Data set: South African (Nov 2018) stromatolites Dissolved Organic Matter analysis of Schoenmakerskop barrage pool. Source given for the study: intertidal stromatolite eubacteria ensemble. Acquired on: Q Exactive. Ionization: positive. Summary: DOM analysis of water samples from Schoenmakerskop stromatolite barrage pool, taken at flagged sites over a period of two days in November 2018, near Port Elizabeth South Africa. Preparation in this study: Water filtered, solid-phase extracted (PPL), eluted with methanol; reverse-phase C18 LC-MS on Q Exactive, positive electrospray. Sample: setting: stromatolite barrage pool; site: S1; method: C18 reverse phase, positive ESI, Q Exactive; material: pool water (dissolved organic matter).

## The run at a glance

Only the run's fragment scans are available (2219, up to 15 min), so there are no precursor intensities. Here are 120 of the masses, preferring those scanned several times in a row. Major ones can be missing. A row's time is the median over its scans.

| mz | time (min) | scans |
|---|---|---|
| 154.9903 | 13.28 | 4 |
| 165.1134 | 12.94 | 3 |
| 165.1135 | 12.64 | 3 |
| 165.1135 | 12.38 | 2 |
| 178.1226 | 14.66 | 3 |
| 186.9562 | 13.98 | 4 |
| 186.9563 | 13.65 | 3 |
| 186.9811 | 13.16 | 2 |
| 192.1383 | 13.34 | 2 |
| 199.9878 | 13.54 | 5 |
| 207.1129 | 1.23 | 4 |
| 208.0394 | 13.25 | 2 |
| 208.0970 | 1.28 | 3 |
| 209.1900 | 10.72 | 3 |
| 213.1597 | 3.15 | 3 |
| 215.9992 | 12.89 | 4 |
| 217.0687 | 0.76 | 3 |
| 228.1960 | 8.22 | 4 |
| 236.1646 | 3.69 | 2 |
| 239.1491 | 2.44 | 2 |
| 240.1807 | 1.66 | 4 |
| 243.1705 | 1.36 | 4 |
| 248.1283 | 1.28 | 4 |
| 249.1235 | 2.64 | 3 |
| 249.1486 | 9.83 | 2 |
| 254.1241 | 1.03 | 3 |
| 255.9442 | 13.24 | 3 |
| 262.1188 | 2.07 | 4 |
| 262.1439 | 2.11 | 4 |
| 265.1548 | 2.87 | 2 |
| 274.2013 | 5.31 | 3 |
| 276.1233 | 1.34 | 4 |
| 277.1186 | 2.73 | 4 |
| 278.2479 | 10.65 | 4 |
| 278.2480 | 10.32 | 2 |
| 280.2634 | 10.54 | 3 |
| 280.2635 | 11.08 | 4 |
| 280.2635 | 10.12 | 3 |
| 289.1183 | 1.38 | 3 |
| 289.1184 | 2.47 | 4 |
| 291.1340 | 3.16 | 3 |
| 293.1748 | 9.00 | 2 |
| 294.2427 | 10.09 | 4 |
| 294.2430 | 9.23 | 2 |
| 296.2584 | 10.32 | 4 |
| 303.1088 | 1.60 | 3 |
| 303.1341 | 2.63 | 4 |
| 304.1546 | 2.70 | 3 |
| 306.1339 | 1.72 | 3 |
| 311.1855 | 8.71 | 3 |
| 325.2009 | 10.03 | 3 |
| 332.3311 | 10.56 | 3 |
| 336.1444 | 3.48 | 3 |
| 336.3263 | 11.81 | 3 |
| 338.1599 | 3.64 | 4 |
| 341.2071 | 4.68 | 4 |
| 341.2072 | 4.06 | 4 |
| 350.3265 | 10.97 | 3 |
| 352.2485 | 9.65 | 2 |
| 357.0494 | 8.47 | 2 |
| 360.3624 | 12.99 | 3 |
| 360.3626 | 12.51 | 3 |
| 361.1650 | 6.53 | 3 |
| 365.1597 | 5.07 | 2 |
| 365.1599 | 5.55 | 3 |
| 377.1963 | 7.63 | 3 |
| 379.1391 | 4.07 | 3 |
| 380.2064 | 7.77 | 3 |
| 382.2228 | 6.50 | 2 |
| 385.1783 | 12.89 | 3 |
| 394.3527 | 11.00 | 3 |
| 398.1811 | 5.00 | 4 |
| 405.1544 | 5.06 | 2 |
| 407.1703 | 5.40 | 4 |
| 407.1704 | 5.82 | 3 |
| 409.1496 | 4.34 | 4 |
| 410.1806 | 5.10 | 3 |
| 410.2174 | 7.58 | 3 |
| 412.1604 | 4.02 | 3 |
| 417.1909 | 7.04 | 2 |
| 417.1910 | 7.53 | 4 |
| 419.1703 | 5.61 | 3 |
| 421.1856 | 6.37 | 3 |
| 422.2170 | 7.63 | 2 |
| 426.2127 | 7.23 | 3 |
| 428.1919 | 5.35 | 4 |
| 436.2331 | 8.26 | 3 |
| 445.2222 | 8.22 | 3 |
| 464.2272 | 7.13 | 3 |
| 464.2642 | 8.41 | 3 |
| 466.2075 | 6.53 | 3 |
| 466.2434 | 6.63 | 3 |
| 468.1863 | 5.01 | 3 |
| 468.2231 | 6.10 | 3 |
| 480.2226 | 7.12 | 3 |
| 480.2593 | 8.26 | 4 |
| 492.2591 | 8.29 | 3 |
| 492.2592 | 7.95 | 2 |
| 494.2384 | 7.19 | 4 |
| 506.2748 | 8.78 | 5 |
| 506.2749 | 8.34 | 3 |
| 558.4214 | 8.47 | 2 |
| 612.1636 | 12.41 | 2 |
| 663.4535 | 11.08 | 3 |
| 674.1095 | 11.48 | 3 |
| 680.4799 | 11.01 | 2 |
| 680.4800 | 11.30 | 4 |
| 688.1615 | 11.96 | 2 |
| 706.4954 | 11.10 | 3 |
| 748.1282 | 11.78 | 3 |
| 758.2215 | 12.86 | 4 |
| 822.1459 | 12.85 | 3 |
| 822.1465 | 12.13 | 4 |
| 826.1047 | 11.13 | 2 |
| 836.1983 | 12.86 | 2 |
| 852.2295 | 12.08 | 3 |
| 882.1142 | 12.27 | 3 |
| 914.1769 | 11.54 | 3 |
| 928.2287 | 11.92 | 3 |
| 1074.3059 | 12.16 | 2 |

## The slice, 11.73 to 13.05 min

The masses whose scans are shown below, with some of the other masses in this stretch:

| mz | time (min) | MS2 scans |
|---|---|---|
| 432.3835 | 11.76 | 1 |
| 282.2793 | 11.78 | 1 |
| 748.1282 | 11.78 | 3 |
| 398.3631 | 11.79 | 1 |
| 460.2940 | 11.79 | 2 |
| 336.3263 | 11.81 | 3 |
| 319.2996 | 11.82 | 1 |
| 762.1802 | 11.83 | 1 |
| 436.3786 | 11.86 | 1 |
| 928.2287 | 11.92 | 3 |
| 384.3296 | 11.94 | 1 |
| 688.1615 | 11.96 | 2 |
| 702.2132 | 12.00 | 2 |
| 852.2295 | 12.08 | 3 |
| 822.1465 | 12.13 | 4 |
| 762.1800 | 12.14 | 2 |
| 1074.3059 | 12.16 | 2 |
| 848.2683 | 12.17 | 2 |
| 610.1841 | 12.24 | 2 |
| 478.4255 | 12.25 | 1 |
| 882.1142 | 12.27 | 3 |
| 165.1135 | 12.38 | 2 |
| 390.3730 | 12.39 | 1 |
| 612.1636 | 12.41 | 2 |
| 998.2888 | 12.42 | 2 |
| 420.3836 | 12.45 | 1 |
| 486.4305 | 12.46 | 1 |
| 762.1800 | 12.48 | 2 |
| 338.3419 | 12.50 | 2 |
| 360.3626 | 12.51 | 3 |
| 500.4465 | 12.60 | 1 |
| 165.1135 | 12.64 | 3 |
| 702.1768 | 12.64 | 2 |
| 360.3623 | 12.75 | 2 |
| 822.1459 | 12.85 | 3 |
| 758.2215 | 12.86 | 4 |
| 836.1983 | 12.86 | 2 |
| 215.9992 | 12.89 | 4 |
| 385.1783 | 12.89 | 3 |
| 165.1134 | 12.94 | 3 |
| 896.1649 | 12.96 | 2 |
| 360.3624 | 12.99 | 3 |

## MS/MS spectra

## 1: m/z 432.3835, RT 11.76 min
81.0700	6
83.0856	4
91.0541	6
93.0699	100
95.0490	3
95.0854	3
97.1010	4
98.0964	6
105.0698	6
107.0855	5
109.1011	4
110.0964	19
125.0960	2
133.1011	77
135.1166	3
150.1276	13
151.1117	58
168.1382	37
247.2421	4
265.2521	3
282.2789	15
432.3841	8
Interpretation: C28H50NO2+; most likely C28H49NO2 as [M+H]+. No structure assigned.
Annotated peaks:
81.0700: C6H9+
83.0856: C6H11+
91.0541: C7H7+
93.0699: C7H9+
98.0964: C6H12N+
105.0698: C8H9+
107.0855: C8H11+
109.1011: C8H13+
110.0964: C7H12N+
133.1011: C10H13+
150.1276: C10H16N+
151.1117: C10H15O+
168.1382: C10H18NO+
247.2421: C18H31+
282.2789: C18H36NO+
432.3841: C28H50NO2+ (precursor)

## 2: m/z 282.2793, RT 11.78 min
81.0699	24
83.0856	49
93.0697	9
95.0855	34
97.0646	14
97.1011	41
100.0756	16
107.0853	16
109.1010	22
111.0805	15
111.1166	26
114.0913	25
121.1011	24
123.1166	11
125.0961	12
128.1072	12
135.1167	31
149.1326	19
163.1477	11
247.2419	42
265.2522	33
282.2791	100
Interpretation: Ion formula C18H36NO+; adduct and structure open. Likely class: Fatty Acyls.
Annotated peaks:
81.0699: C6H9+
83.0856: C6H11+
93.0697: C7H9+
95.0855: C7H11+
97.0646: C6H9O+
97.1011: C7H13+
100.0756: C5H10NO+
107.0853: C8H11+
109.1010: C8H13+
111.0805: C7H11O+
111.1166: C8H15+
114.0913: C6H12NO+
121.1011: C9H13+
123.1166: C9H15+
125.0961: C8H13O+
128.1072: C7H14NO+
135.1167: C10H15+
149.1326: C11H17+
247.2419: C18H31+
265.2522: C18H33O+
282.2791: C18H36NO+ (precursor)

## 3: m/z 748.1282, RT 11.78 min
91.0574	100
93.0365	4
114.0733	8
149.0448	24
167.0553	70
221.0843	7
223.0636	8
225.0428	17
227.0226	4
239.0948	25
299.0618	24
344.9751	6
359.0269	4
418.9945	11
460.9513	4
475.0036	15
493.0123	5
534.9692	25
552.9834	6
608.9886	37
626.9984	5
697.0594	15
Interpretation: Likely siloxane background ion.

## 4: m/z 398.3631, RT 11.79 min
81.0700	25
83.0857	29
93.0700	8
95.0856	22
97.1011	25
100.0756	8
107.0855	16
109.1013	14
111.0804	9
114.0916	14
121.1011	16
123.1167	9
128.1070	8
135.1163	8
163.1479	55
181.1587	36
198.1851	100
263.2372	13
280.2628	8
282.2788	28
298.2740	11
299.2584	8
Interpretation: C24H48NO3+; most likely C24H47NO3 as [M+H]+. No structure assigned.
Possible structures for C24H47NO3 [M+H]+ (probability):
12-(dodecanoylamino)dodecanoic acid, CCCCCCCCCCCC(=O)NCCCCCCCCCCCC(=O)O: 13%
CCCCCCCCCCCC(=O)OC(CCCCCCCCC)CC(N)=O (in silico): 8%
something else: 79%
Annotated peaks:
81.0700: C6H9+
83.0857: C6H11+
93.0700: C7H9+
95.0856: C7H11+
97.1011: C7H13+
100.0756: C5H10NO+
107.0855: C8H11+
109.1013: C8H13+
111.0804: C7H11O+
114.0916: C6H12NO+
121.1011: C9H13+
123.1167: C9H15+
128.1070: C7H14NO+
135.1163: C10H15+
163.1479: C12H19+
181.1587: C12H21O+
198.1851: C12H24NO+
280.2628: C18H34NO+
282.2788: C18H36NO+
298.2740: C18H36NO2+
299.2584: C18H35O3+

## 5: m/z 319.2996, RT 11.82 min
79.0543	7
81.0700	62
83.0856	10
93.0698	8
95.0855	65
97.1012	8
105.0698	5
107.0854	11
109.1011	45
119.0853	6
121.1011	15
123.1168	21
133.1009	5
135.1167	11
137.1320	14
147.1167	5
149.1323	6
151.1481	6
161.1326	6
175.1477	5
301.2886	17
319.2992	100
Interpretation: Ion formula C22H39O+; adduct and structure open.
Annotated peaks:
79.0543: C6H7+
81.0700: C6H9+
83.0856: C6H11+
93.0698: C7H9+
95.0855: C7H11+
97.1012: C7H13+
105.0698: C8H9+
107.0854: C8H11+
109.1011: C8H13+
119.0853: C9H11+
121.1011: C9H13+
123.1168: C9H15+
133.1009: C10H13+
135.1167: C10H15+
137.1320: C10H17+
147.1167: C11H15+
149.1323: C11H17+
151.1481: C11H19+
161.1326: C12H17+
175.1477: C13H19+
301.2886: C22H37+
319.2992: C22H39O+ (precursor)

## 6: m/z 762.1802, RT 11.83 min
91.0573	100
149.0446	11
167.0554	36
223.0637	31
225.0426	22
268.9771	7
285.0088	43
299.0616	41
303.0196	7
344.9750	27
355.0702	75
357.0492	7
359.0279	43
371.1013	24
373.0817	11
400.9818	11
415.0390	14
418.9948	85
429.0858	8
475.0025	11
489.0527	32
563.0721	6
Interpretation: Likely siloxane background ion.

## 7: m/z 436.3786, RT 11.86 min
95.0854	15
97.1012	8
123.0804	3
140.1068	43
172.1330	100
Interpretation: C27H50NO3+; most likely C27H49NO3 as [M+H]+. No structure assigned.
Annotated peaks:
95.0854: C7H11+
97.1012: C7H13+
140.1068: C8H14NO+
172.1330: C9H18NO2+

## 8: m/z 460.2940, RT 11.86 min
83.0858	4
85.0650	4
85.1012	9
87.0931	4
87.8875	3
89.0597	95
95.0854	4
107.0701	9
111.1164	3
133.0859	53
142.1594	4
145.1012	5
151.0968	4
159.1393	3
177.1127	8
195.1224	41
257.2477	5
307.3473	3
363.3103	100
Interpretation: Likely CCCCCCCCCCCCOCCOCCOCCOCCOS(=O)(=O)O or a close isomer (C20H42O8S, [M+NH4]+).
Annotated peaks:
83.0858: C6H11+
85.1012: C6H13+
89.0597: C4H9O2+
95.0854: C7H11+
107.0701: C4H11O3+
133.0859: C6H13O3+
145.1012: C11H13+
177.1127: C8H17O4+
195.1224: C8H19O5+
257.2477: C16H33O2+
363.3103: C20H43O5+

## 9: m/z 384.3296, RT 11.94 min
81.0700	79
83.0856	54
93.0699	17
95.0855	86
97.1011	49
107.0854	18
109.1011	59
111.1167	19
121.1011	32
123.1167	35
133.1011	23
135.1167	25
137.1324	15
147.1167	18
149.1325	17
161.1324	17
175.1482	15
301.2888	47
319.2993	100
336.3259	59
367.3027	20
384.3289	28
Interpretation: C23H46NOS+; most likely C23H45NOS as [M+H]+. No structure assigned.
Annotated peaks:
81.0700: C6H9+
83.0856: C6H11+
93.0699: C7H9+
95.0855: C7H11+
97.1011: C7H13+
107.0854: C8H11+
109.1011: C8H13+
111.1167: C8H15+
121.1011: C9H13+
123.1167: C9H15+
133.1011: C10H13+
135.1167: C10H15+
137.1324: C10H17+
147.1167: C11H15+
149.1325: C11H17+
161.1324: C12H17+
175.1482: C13H19+
301.2888: C22H37+
319.2993: C22H39O+
336.3259: C22H42NO+
367.3027: C23H43OS+
384.3289: C23H46NOS+ (precursor)

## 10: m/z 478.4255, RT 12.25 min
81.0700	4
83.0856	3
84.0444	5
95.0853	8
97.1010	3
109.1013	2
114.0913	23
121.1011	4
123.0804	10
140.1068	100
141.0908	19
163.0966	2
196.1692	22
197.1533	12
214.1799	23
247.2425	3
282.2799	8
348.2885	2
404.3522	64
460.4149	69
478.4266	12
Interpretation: Ion formula C30H56NO3+; adduct and structure open.
Annotated peaks:
84.0444: C4H6NO+
95.0853: C7H11+
114.0913: C6H12NO+
121.1011: C9H13+
123.0804: C8H11O+
140.1068: C8H14NO+
141.0908: C8H13O2+
196.1692: C12H22NO+
197.1533: C12H21O2+
214.1799: C12H24NO2+
282.2799: C18H36NO+
404.3522: C26H46NO2+
460.4149: C30H54NO2+
478.4266: C30H56NO3+ (precursor)

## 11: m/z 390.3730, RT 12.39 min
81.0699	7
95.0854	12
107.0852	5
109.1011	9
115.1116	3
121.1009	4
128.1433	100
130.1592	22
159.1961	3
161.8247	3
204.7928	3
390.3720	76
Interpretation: Ion formula C26H48NO+; adduct and structure open.
Possible structures for C26H47NO [M+H]+ (probability):
N-octyloctadeca-9,12,15-trienamide, CCC=CCC=CCC=CCCCCCCCC(=O)NCCCCCCCC: 10%
something else: 90%
Annotated peaks:
81.0699: C6H9+
95.0854: C7H11+
107.0852: C8H11+
109.1011: C8H13+
121.1009: C9H13+
128.1433: C8H18N+
130.1592: C8H20N+
390.3720: C26H48NO+ (precursor)

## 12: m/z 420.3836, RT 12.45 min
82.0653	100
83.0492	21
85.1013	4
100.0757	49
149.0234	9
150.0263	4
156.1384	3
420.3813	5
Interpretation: Ion formula C27H50NO2+; adduct and structure open.
Annotated peaks:
82.0653: C5H8N+
83.0492: C5H7O+
100.0757: C5H10NO+
420.3813: C27H50NO2+ (precursor)

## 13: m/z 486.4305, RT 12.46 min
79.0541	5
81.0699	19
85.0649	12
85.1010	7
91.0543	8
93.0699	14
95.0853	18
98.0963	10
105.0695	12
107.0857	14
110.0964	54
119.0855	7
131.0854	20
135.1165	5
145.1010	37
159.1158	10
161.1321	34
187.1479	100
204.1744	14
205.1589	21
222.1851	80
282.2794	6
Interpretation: Ion formula C32H56NO2+; adduct and structure open.
Annotated peaks:
79.0541: C6H7+
81.0699: C6H9+
85.0649: C5H9O+
85.1010: C6H13+
91.0543: C7H7+
93.0699: C7H9+
95.0853: C7H11+
98.0963: C6H12N+
105.0695: C8H9+
107.0857: C8H11+
110.0964: C7H12N+
119.0855: C9H11+
131.0854: C10H11+
135.1165: C10H15+
145.1010: C11H13+
159.1158: C12H15+
161.1321: C12H17+
187.1479: C14H19+
204.1744: C14H22N+
205.1589: C14H21O+
222.1851: C14H24NO+
282.2794: C18H36NO+

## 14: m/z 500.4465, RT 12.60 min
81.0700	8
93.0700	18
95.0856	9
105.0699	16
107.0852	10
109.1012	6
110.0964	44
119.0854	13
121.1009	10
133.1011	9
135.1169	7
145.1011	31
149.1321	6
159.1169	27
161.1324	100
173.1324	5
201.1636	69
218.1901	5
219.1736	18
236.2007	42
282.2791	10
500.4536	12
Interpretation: Ion formula C33H58NO2+; adduct and structure open.
Annotated peaks:
81.0700: C6H9+
93.0700: C7H9+
95.0856: C7H11+
105.0699: C8H9+
107.0852: C8H11+
109.1012: C8H13+
110.0964: C7H12N+
119.0854: C9H11+
121.1009: C9H13+
133.1011: C10H13+
135.1169: C10H15+
145.1011: C11H13+
149.1321: C11H17+
159.1169: C12H15+
161.1324: C12H17+
173.1324: C13H17+
201.1636: C15H21+
218.1901: C15H24N+
219.1736: C15H23O+
236.2007: C15H26NO+
282.2791: C18H36NO+

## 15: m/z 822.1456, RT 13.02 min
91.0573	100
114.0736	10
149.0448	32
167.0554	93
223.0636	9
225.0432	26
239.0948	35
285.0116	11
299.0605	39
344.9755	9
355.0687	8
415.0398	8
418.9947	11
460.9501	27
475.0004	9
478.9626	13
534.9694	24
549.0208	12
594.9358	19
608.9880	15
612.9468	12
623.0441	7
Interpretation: Likely siloxane background ion. This scan alone may not settle the call.

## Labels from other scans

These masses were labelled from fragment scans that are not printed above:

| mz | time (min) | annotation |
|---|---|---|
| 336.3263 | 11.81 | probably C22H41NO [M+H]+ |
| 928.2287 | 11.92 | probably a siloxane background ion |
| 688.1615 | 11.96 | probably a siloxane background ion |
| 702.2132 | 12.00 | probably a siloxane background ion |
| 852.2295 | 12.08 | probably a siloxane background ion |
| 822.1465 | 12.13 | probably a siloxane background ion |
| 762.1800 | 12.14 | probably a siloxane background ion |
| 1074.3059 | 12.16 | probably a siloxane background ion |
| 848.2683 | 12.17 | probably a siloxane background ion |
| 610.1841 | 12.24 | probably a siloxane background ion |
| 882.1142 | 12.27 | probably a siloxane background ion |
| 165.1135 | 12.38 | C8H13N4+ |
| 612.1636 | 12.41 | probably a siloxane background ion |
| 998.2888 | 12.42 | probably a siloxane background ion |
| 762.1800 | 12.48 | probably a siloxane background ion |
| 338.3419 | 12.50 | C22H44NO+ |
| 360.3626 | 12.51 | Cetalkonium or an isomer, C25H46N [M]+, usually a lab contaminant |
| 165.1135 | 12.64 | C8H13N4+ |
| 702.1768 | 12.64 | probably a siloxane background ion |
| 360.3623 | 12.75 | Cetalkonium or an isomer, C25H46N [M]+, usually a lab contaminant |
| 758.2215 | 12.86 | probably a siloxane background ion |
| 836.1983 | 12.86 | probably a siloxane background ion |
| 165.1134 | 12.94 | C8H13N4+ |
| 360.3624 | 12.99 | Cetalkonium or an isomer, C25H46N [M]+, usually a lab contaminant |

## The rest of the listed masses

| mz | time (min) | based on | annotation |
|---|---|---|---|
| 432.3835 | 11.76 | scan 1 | probably C28H49NO2 [M+H]+ |
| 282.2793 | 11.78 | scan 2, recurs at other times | C18H36NO+ (perhaps background, or a peak's tail) |
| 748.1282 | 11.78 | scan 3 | probably a siloxane background ion |
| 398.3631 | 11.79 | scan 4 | probably C24H47NO3 [M+H]+ |
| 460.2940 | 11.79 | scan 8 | likely CCCCCCCCCCCCOCCOCCOCCOCCOS(=O)(=O)O or an isomer, C20H42O8S [M+NH4]+, usually a lab contaminant |
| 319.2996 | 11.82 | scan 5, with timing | probably [M+H-NH3]+ of the molecule that gives 336.3263 (C22H41NO) |
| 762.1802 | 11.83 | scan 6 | probably a siloxane background ion |
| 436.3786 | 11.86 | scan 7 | probably C27H49NO3 [M+H]+ |
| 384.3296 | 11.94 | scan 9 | probably C23H45NOS [M+H]+ |
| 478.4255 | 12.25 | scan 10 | C30H56NO3+ |
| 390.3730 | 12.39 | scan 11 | C26H48NO+ |
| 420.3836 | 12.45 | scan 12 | C27H50NO2+ |
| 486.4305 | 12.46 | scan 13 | C32H56NO2+ |
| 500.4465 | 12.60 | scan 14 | C33H58NO2+ |
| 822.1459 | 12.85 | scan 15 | probably a siloxane background ion |
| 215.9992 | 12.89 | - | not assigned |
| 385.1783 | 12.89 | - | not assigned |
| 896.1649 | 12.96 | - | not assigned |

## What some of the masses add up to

- At 11.81 min, 2 masses probably come from one molecule, C22H41NO: 336.3263 [M+H]+ and 319.2996 [M+H-NH3]+.